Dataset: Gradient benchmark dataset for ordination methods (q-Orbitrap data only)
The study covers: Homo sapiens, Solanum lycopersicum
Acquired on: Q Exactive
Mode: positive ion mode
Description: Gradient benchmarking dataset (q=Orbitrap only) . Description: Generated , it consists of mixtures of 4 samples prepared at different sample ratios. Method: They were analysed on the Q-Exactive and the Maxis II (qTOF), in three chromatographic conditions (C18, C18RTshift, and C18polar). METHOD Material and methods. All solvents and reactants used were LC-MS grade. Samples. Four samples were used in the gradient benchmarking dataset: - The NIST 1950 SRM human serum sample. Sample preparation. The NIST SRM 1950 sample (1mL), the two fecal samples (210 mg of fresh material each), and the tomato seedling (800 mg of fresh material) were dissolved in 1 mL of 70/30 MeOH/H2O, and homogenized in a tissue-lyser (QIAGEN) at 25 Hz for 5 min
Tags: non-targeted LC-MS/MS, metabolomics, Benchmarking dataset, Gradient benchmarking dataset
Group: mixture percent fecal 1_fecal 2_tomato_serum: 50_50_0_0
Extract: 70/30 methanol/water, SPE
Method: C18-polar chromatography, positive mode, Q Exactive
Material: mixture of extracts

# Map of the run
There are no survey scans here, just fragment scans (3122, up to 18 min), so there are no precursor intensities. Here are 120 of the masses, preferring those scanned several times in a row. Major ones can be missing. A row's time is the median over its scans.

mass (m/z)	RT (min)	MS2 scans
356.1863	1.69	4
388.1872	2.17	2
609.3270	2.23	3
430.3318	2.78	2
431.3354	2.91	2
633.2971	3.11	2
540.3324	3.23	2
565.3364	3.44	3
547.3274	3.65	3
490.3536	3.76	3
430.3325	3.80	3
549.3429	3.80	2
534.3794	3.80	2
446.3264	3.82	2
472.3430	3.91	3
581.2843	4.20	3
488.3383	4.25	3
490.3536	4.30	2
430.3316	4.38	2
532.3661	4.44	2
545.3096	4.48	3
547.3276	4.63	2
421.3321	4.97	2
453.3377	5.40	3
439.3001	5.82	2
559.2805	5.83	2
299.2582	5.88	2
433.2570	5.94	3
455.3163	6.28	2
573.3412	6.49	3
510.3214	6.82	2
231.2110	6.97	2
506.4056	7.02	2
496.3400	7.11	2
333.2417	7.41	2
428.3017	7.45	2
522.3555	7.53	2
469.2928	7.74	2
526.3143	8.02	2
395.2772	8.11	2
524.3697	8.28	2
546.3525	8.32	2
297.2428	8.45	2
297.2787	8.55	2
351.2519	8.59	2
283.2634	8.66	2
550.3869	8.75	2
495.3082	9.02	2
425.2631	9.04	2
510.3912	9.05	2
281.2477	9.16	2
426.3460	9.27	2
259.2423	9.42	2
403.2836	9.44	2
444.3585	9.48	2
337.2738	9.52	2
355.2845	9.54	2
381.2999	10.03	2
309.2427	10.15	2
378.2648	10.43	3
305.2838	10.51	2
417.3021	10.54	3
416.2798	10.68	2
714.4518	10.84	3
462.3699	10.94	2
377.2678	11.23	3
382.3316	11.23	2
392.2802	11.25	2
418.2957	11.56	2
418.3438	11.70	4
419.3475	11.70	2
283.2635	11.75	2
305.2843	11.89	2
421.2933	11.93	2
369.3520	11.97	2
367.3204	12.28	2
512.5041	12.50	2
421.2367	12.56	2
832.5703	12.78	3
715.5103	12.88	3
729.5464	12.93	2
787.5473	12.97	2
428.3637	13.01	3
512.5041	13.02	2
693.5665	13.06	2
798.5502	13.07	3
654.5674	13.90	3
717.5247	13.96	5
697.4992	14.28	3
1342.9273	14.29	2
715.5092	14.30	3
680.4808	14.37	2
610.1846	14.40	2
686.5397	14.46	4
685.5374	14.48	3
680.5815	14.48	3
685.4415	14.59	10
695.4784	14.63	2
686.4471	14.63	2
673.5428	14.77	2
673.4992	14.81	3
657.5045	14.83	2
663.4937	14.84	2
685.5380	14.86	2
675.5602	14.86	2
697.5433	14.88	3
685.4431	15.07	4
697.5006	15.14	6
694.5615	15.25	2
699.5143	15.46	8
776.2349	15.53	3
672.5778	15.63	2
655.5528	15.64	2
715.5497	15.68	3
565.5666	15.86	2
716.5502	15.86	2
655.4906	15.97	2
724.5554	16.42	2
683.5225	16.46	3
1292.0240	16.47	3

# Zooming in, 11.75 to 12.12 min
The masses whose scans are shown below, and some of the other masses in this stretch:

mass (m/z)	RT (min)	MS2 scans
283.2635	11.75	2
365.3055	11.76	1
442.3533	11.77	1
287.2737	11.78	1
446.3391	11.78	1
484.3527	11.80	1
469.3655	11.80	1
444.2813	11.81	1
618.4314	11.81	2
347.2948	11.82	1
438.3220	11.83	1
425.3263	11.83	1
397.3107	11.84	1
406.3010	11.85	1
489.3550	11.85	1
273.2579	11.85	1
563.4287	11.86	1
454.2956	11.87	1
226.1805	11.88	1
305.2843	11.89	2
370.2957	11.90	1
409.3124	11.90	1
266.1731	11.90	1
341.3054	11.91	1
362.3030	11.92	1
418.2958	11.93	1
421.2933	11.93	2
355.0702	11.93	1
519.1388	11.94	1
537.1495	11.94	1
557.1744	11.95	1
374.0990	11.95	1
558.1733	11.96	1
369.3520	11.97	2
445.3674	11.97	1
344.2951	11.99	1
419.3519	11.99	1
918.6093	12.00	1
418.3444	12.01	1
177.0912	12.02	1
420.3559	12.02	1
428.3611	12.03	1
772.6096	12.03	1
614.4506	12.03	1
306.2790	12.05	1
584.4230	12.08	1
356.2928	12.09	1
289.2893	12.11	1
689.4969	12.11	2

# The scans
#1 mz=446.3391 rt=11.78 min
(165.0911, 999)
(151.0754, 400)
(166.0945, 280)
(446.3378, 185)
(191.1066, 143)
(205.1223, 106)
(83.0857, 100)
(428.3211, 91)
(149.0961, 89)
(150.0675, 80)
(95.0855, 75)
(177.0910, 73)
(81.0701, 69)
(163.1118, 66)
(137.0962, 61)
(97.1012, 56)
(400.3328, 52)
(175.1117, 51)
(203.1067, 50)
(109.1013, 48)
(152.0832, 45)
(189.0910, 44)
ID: Fragments with one fitting formula: 163.1118 C11H15O+, 151.0754 C9H11O2+, 149.0961 C10H13O+, 137.0962 C9H13O+, 97.1012 C7H13+, 95.0855 C7H11+, 83.0857 C6H11+, 81.0701 C6H9+. Formula candidates: C26H44N3O3+ 0.29; C24H49NO4P+ 0.20.

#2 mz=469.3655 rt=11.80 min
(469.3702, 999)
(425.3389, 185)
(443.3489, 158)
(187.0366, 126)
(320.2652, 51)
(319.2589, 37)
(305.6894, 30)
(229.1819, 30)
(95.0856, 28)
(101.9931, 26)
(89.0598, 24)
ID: Fragments with one fitting formula: 95.0856 C7H11+, 89.0598 C4H9O2+.

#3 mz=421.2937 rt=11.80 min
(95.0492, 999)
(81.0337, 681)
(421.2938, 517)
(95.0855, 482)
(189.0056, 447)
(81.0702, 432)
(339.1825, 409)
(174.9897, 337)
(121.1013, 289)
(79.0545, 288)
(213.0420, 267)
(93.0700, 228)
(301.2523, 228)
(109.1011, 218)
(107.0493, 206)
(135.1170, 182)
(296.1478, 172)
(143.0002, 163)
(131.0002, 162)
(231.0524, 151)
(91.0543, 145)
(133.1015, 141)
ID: Fragments with one fitting formula: 133.1015 C10H13+, 109.1011 C8H13+, 107.0493 C7H7O+, 95.0855 C7H11+, 95.0492 C6H7O+, 93.0700 C7H9+, 91.0543 C7H7+, 81.0702 C6H9+, 81.0337 C5H5O+, 79.0545 C6H7+. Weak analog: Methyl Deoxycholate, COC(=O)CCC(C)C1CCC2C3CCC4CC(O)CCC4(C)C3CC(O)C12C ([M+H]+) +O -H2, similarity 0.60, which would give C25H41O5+.

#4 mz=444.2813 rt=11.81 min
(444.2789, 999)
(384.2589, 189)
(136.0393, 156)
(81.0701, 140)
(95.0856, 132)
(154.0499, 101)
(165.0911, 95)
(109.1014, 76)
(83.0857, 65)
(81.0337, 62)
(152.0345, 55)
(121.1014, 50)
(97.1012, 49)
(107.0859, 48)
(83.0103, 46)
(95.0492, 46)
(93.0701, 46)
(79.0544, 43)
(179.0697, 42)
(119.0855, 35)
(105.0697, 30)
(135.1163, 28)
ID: Ion formula probably C25H40NaO5+. The selected precursor is its M+1 isotope peak.

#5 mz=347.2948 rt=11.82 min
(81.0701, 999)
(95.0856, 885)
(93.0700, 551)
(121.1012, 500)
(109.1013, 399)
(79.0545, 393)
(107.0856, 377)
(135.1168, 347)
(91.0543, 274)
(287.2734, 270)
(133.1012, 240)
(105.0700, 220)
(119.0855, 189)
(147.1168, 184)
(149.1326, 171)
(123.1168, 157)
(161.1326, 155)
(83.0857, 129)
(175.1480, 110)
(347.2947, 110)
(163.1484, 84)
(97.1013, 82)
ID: A weak lead: FA 23:4, C23H38O2, [M+H]+.
Assigned peaks:
347.2947: C23H39O2+ (precursor)
287.2734: C21H35+ (C2H4O2 lost)
175.1480: C13H19+
163.1484: C12H19+
161.1326: C12H17+
149.1326: C11H17+
147.1168: C11H15+
133.1012: C10H13+
123.1168: C9H15+
119.0855: C9H11+
109.1013: C8H13+
107.0856: C8H11+
105.0700: C8H9+
97.1013: C7H13+
95.0856: C7H11+
93.0700: C7H9+
91.0543: C7H7+
83.0857: C6H11+
81.0701: C6H9+
79.0545: C6H7+

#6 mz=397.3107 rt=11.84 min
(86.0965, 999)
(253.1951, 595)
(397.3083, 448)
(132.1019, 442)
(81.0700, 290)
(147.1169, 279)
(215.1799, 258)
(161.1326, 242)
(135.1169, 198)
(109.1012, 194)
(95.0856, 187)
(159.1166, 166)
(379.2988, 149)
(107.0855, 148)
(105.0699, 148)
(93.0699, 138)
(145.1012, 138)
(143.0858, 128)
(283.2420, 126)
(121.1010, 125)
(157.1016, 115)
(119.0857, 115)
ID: Precursor loses H2O to 379.2988. Fragments with one fitting formula: 161.1326 C12H17+, 159.1166 C12H15+, 157.1016 C12H13+, 147.1169 C11H15+, 145.1012 C11H13+, 143.0858 C11H11+, 132.1019 C6H14NO2+, 119.0857 C9H11+, 109.1012 C8H13+, 107.0855 C8H11+, 105.0699 C8H9+, 95.0856 C7H11+, 93.0699 C7H9+, 86.0965 C5H12N+, 81.0700 C6H9+.

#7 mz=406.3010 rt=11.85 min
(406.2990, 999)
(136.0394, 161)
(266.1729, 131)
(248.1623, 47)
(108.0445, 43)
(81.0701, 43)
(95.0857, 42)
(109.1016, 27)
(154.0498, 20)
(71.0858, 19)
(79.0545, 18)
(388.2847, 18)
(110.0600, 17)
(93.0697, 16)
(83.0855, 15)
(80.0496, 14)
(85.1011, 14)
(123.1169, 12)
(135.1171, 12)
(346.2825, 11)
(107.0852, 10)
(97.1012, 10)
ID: Fragments with one fitting formula: 154.0498 C7H8NO3+, 123.1169 C9H15+, 110.0600 C6H8NO+, 109.1016 C8H13+, 108.0445 C6H6NO+, 107.0852 C8H11+, 97.1012 C7H13+, 95.0857 C7H11+, 93.0697 C7H9+, 85.1011 C6H13+, 83.0855 C6H11+, 81.0701 C6H9+, 80.0496 C5H6N+, 79.0545 C6H7+, 71.0858 C5H11+.

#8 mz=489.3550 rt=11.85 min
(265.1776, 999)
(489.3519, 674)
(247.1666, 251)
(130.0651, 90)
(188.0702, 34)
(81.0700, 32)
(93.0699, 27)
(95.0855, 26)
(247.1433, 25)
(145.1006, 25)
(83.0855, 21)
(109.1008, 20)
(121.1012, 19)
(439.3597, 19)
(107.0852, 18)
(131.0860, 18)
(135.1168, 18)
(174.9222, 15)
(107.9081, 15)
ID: Fragments with one fitting formula: 130.0651 C9H8N+.

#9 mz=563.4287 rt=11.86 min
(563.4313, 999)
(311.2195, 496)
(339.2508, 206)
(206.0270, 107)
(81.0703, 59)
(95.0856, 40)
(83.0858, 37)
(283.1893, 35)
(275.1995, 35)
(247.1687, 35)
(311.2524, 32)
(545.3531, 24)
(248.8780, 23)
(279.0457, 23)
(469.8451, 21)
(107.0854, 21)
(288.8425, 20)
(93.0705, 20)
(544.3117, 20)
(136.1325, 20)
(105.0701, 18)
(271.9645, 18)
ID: Fragments with one fitting formula: 95.0856 C7H11+, 83.0858 C6H11+, 81.0703 C6H9+.

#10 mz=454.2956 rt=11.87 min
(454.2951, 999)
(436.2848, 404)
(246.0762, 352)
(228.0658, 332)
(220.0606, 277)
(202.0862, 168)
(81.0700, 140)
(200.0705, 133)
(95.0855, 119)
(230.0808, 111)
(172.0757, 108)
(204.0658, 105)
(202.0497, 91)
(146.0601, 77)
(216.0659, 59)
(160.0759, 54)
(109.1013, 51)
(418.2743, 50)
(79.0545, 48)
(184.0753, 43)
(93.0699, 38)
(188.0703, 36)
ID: Ion formula C28H40NO4+; adduct and structure open. Class: Prenol lipids.
Assigned peaks:
454.2951: C28H40NO4+ (precursor)
436.2848: C28H38NO3+ (H2O lost)
418.2743: C28H36NO2+ (2 H2O lost)
246.0762: C13H12NO4+
230.0808: C13H12NO3+
228.0658: C13H10NO3+
220.0606: C11H10NO4+
216.0659: C12H10NO3+
204.0658: C11H10NO3+
202.0862: C12H12NO2+
202.0497: C11H8NO3+
200.0705: C12H10NO2+
188.0703: C11H10NO2+
184.0753: C12H10NO+
172.0757: C11H10NO+
160.0759: C10H10NO+
146.0601: C9H8NO+
109.1013: C8H13+
95.0855: C7H11+
93.0699: C7H9+
81.0700: C6H9+
79.0545: C6H7+

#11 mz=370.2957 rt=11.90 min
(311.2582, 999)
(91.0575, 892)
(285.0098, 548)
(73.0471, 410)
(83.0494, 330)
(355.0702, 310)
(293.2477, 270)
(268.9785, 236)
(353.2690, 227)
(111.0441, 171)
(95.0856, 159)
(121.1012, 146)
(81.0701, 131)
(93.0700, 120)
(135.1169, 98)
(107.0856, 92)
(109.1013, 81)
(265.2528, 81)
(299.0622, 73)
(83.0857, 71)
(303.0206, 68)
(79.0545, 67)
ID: Likely formula C21H36O4 ([M+NH4]+, ion C21H40NO4+).
Assigned peaks:
353.2690: C21H37O4+ (NH3 lost)
311.2582: C19H35O3+ (C2H5NO lost)
293.2477: C19H33O2+ (C2H7NO2 lost)
265.2528: C18H33O+
111.0441: C6H7O2+
109.1013: C8H13+
107.0856: C8H11+
95.0856: C7H11+
93.0700: C7H9+
83.0857: C6H11+
83.0494: C5H7O+
81.0701: C6H9+
79.0545: C6H7+

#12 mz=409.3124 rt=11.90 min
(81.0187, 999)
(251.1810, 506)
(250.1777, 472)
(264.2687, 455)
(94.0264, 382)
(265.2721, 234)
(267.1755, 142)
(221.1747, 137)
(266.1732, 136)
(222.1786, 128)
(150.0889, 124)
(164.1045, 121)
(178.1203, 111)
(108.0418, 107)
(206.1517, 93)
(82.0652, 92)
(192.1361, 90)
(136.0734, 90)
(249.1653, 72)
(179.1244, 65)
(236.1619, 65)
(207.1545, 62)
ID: Fragments with one fitting formula: 82.0652 C5H8N+.

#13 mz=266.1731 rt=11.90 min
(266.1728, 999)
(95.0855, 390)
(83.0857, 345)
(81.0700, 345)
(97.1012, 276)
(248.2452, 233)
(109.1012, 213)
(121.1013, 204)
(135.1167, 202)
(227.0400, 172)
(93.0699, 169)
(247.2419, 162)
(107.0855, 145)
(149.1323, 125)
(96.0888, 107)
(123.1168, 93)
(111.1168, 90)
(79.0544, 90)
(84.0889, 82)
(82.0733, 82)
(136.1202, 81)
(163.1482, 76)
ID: Ion formula C13H25NNaO3+; adduct and structure open. This ion alone may not settle the call.
Assigned peaks:
266.1728: C13H25NNaO3+ (precursor)
163.1482: C12H19+
149.1323: C11H17+
123.1168: C9H15+
111.1168: C8H15+
109.1012: C8H13+
107.0855: C8H11+
97.1012: C7H13+
95.0855: C7H11+
93.0699: C7H9+
83.0857: C6H11+
81.0700: C6H9+
79.0544: C6H7+

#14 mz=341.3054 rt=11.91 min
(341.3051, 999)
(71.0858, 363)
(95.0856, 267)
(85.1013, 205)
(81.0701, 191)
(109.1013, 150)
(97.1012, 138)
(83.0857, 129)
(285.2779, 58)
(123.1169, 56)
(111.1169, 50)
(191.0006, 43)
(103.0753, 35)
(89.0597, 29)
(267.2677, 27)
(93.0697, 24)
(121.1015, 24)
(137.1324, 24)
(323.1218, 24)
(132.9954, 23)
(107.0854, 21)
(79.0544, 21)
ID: [M+H-H2O]+ of MG 18:0, C21H42O4.
Assigned peaks:
341.3051: C21H41O3+ (precursor)
267.2677: C18H35O+ (C3H6O2 lost)
137.1324: C10H17+
123.1169: C9H15+
111.1169: C8H15+
109.1013: C8H13+
107.0854: C8H11+
103.0753: C5H11O2+
97.1012: C7H13+
95.0856: C7H11+
93.0697: C7H9+
85.1013: C6H13+
83.0857: C6H11+
81.0701: C6H9+
79.0544: C6H7+
71.0858: C5H11+

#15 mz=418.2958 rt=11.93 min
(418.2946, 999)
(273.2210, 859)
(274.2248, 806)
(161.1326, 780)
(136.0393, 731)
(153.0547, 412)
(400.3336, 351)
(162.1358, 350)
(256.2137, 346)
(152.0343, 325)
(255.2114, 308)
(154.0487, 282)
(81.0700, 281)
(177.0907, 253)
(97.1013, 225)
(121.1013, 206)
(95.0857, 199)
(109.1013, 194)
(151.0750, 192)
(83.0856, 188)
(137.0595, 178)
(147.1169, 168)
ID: Ion formula probably C25H40NO4+.
Possible structures for C25H36O4 [M+NH4]+ (probability):
cacospongionolide B, C=C1CCCC2C1(C)CCC(C)C2(C)CCC1=CCC(C2=CC(=O)OC2O)OC1: 0.07
CC1=CCCC2C1(C)CCC(C)C2(C)CCC1=CCC(C2=CC(=O)OC2O)OC1: 0.07
none of these: 0.86
Assigned peaks:
418.2946: C25H40NO4+ (precursor)
273.2210: C19H29O+
255.2114: C19H27+
177.0907: C11H13O2+
161.1326: C12H17+
153.0547: C8H9O3+
152.0343: C7H6NO3+
151.0750: C9H11O2+
147.1169: C11H15+
137.0595: C8H9O2+
136.0393: C7H6NO2+
109.1013: C8H13+
97.1013: C7H13+
95.0857: C7H11+
83.0856: C6H11+
81.0700: C6H9+

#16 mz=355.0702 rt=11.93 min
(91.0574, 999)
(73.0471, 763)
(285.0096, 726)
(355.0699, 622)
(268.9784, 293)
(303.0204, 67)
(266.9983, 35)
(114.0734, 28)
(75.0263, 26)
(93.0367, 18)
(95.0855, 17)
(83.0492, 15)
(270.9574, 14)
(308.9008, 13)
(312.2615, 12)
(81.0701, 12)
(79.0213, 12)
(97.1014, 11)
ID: Likely siloxane background ion.

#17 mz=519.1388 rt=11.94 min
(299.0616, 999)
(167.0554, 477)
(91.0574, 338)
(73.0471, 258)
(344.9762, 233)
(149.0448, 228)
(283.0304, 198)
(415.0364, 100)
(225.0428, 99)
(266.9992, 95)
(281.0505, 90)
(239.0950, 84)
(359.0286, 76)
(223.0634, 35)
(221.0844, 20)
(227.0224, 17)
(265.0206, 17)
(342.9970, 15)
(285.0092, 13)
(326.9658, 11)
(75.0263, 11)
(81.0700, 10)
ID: Likely siloxane background ion.

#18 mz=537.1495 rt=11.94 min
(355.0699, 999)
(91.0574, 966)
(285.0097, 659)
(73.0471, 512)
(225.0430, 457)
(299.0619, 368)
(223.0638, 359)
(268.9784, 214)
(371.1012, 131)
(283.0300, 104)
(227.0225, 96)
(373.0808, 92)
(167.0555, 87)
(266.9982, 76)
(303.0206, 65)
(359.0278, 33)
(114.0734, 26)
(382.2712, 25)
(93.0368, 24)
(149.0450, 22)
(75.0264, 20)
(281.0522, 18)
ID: Likely siloxane background ion.

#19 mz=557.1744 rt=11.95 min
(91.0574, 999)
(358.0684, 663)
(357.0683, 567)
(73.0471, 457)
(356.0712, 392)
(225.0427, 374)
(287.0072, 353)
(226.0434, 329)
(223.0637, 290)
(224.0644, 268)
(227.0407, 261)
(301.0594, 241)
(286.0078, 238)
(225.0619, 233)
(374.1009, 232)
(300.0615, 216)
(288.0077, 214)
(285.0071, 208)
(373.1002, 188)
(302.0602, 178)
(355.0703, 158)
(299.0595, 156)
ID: No confident match or formula.

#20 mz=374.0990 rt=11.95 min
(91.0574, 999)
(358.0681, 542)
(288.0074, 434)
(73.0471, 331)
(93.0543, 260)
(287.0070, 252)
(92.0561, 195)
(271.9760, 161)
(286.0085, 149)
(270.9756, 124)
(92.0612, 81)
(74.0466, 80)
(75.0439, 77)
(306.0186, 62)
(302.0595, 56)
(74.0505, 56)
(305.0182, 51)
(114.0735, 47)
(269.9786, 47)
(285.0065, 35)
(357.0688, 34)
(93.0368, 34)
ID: Fragments with one fitting formula: 93.0543 C3H9O3+, 75.0439 C3H7O2+.

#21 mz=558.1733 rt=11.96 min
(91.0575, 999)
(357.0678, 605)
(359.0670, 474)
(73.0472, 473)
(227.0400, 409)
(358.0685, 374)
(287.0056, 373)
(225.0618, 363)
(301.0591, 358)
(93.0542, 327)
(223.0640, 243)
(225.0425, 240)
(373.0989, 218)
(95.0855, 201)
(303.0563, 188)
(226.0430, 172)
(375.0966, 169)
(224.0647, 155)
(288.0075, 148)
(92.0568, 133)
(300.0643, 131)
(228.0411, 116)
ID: Fragments with one fitting formula: 95.0855 C7H11+, 93.0542 C3H9O3+.

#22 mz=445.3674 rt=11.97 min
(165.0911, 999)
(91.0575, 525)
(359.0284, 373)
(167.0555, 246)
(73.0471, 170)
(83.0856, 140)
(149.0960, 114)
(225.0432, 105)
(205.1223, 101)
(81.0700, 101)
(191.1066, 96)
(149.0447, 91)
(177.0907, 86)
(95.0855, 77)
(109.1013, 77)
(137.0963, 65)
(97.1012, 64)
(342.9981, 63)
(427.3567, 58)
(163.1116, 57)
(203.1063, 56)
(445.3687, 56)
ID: Ion formula probably C29H49O3+. Class: Prenol lipids.
Possible structures for C29H48O3 [M+H]+ (probability):
Cc1c(C)c2c(c(C)c1O)CC(=O)C(C)(CCCC(C)CCCC(C)CCCC(C)C)O2: 0.08
Cc1c(C)c2c(c(C)c1O)CCC(C)(CCCC(C)CCCC(C)CCCC(C)C=O)O2 (in silico): 0.04
Cc1c(C)c2c(c(C)c1O)CCC(C)(CCCC(C)CCCC(C)CCCC1(C)CO1)O2 (in silico): 0.04
none of these: 0.84
Assigned peaks:
445.3687: C29H49O3+ (precursor)
427.3567: C29H47O2+ (H2O lost)
205.1223: C13H17O2+
203.1063: C13H15O2+
191.1066: C12H15O2+
177.0907: C11H13O2+
165.0911: C10H13O2+
163.1116: C11H15O+
149.0960: C10H13O+
137.0963: C9H13O+
109.1013: C8H13+
97.1012: C7H13+
95.0855: C7H11+
83.0856: C6H11+
81.0700: C6H9+

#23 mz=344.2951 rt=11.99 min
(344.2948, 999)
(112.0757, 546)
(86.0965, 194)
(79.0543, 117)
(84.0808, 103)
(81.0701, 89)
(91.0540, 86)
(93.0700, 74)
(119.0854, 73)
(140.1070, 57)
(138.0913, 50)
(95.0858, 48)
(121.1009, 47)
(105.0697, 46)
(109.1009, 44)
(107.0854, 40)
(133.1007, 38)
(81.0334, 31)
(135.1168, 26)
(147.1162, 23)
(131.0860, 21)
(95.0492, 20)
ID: Likely formula C23H37NO ([M+H]+, ion C23H38NO+). Class: Piperidines.
Assigned peaks:
344.2948: C23H38NO+ (precursor)
147.1162: C11H15+
140.1070: C8H14NO+
138.0913: C8H12NO+
133.1007: C10H13+
119.0854: C9H11+
112.0757: C6H10NO+
109.1009: C8H13+
107.0854: C8H11+
105.0697: C8H9+
95.0858: C7H11+
93.0700: C7H9+
91.0540: C7H7+
86.0965: C5H12N+
84.0808: C5H10N+
81.0701: C6H9+
81.0334: C5H5O+
79.0543: C6H7+

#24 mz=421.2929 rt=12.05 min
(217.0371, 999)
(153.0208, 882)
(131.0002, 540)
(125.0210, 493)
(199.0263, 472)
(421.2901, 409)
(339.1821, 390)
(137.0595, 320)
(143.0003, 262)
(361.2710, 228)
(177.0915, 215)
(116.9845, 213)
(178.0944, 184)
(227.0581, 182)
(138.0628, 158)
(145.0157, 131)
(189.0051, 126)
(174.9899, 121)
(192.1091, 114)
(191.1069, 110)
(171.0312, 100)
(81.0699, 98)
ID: Precursor loses C2H4O2 to 361.2710. Fragments with one fitting formula: 81.0699 C6H9+.

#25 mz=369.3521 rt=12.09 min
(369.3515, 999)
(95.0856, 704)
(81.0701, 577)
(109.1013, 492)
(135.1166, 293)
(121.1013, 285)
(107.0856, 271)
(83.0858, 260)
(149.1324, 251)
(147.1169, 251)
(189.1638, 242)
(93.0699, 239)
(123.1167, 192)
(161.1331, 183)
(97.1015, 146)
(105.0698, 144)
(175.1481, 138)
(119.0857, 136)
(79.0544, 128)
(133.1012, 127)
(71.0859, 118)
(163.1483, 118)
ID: Ion formula C27H45+; adduct and structure open. Class: Steroids and steroid derivatives.
Assigned peaks:
369.3515: C27H45+ (precursor)
189.1638: C14H21+
175.1481: C13H19+
163.1483: C12H19+
161.1331: C12H17+
149.1324: C11H17+
147.1169: C11H15+
133.1012: C10H13+
123.1167: C9H15+
119.0857: C9H11+
109.1013: C8H13+
107.0856: C8H11+
105.0698: C8H9+
97.1015: C7H13+
95.0856: C7H11+
93.0699: C7H9+
83.0858: C6H11+
81.0701: C6H9+
79.0544: C6H7+
71.0859: C5H11+

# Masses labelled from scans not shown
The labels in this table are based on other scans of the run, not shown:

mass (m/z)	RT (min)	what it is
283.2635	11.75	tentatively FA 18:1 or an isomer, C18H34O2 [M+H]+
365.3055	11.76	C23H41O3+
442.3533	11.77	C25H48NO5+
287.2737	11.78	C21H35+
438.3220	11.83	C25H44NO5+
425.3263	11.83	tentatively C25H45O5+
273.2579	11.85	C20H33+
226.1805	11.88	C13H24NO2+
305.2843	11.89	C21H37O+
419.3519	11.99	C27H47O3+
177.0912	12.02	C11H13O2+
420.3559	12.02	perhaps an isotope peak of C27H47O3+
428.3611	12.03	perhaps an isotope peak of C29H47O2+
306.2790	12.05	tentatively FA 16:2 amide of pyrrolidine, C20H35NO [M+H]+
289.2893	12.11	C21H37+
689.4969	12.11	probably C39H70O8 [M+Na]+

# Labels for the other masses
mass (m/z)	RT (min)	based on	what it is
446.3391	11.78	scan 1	unassigned
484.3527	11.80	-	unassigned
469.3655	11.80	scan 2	unassigned
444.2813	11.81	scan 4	perhaps an isotope peak of C25H40NaO5+
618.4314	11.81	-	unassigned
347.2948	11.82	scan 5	tentatively FA 23:4, C23H38O2 [M+H]+
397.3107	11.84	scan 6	unassigned
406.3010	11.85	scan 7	unassigned
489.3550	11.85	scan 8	unassigned
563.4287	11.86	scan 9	unassigned
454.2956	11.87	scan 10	C28H40NO4+
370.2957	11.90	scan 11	probably C21H36O4 [M+NH4]+
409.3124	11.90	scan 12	unassigned
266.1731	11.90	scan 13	probably C13H25NNaO3+
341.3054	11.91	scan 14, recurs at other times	MG 18:0, C21H42O4 [M+H-H2O]+ (perhaps background, or a peak's tail)
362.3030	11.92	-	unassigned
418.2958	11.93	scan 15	tentatively C25H40NO4+
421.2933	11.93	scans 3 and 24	unassigned
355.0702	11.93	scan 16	probably a siloxane background ion
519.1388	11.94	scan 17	probably a siloxane background ion
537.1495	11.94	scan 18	probably a siloxane background ion
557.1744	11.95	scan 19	unassigned
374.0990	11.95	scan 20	unassigned
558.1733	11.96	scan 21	unassigned
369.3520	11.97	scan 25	C27H45+
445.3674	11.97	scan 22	tentatively C29H49O3+
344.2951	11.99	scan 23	probably C23H37NO [M+H]+
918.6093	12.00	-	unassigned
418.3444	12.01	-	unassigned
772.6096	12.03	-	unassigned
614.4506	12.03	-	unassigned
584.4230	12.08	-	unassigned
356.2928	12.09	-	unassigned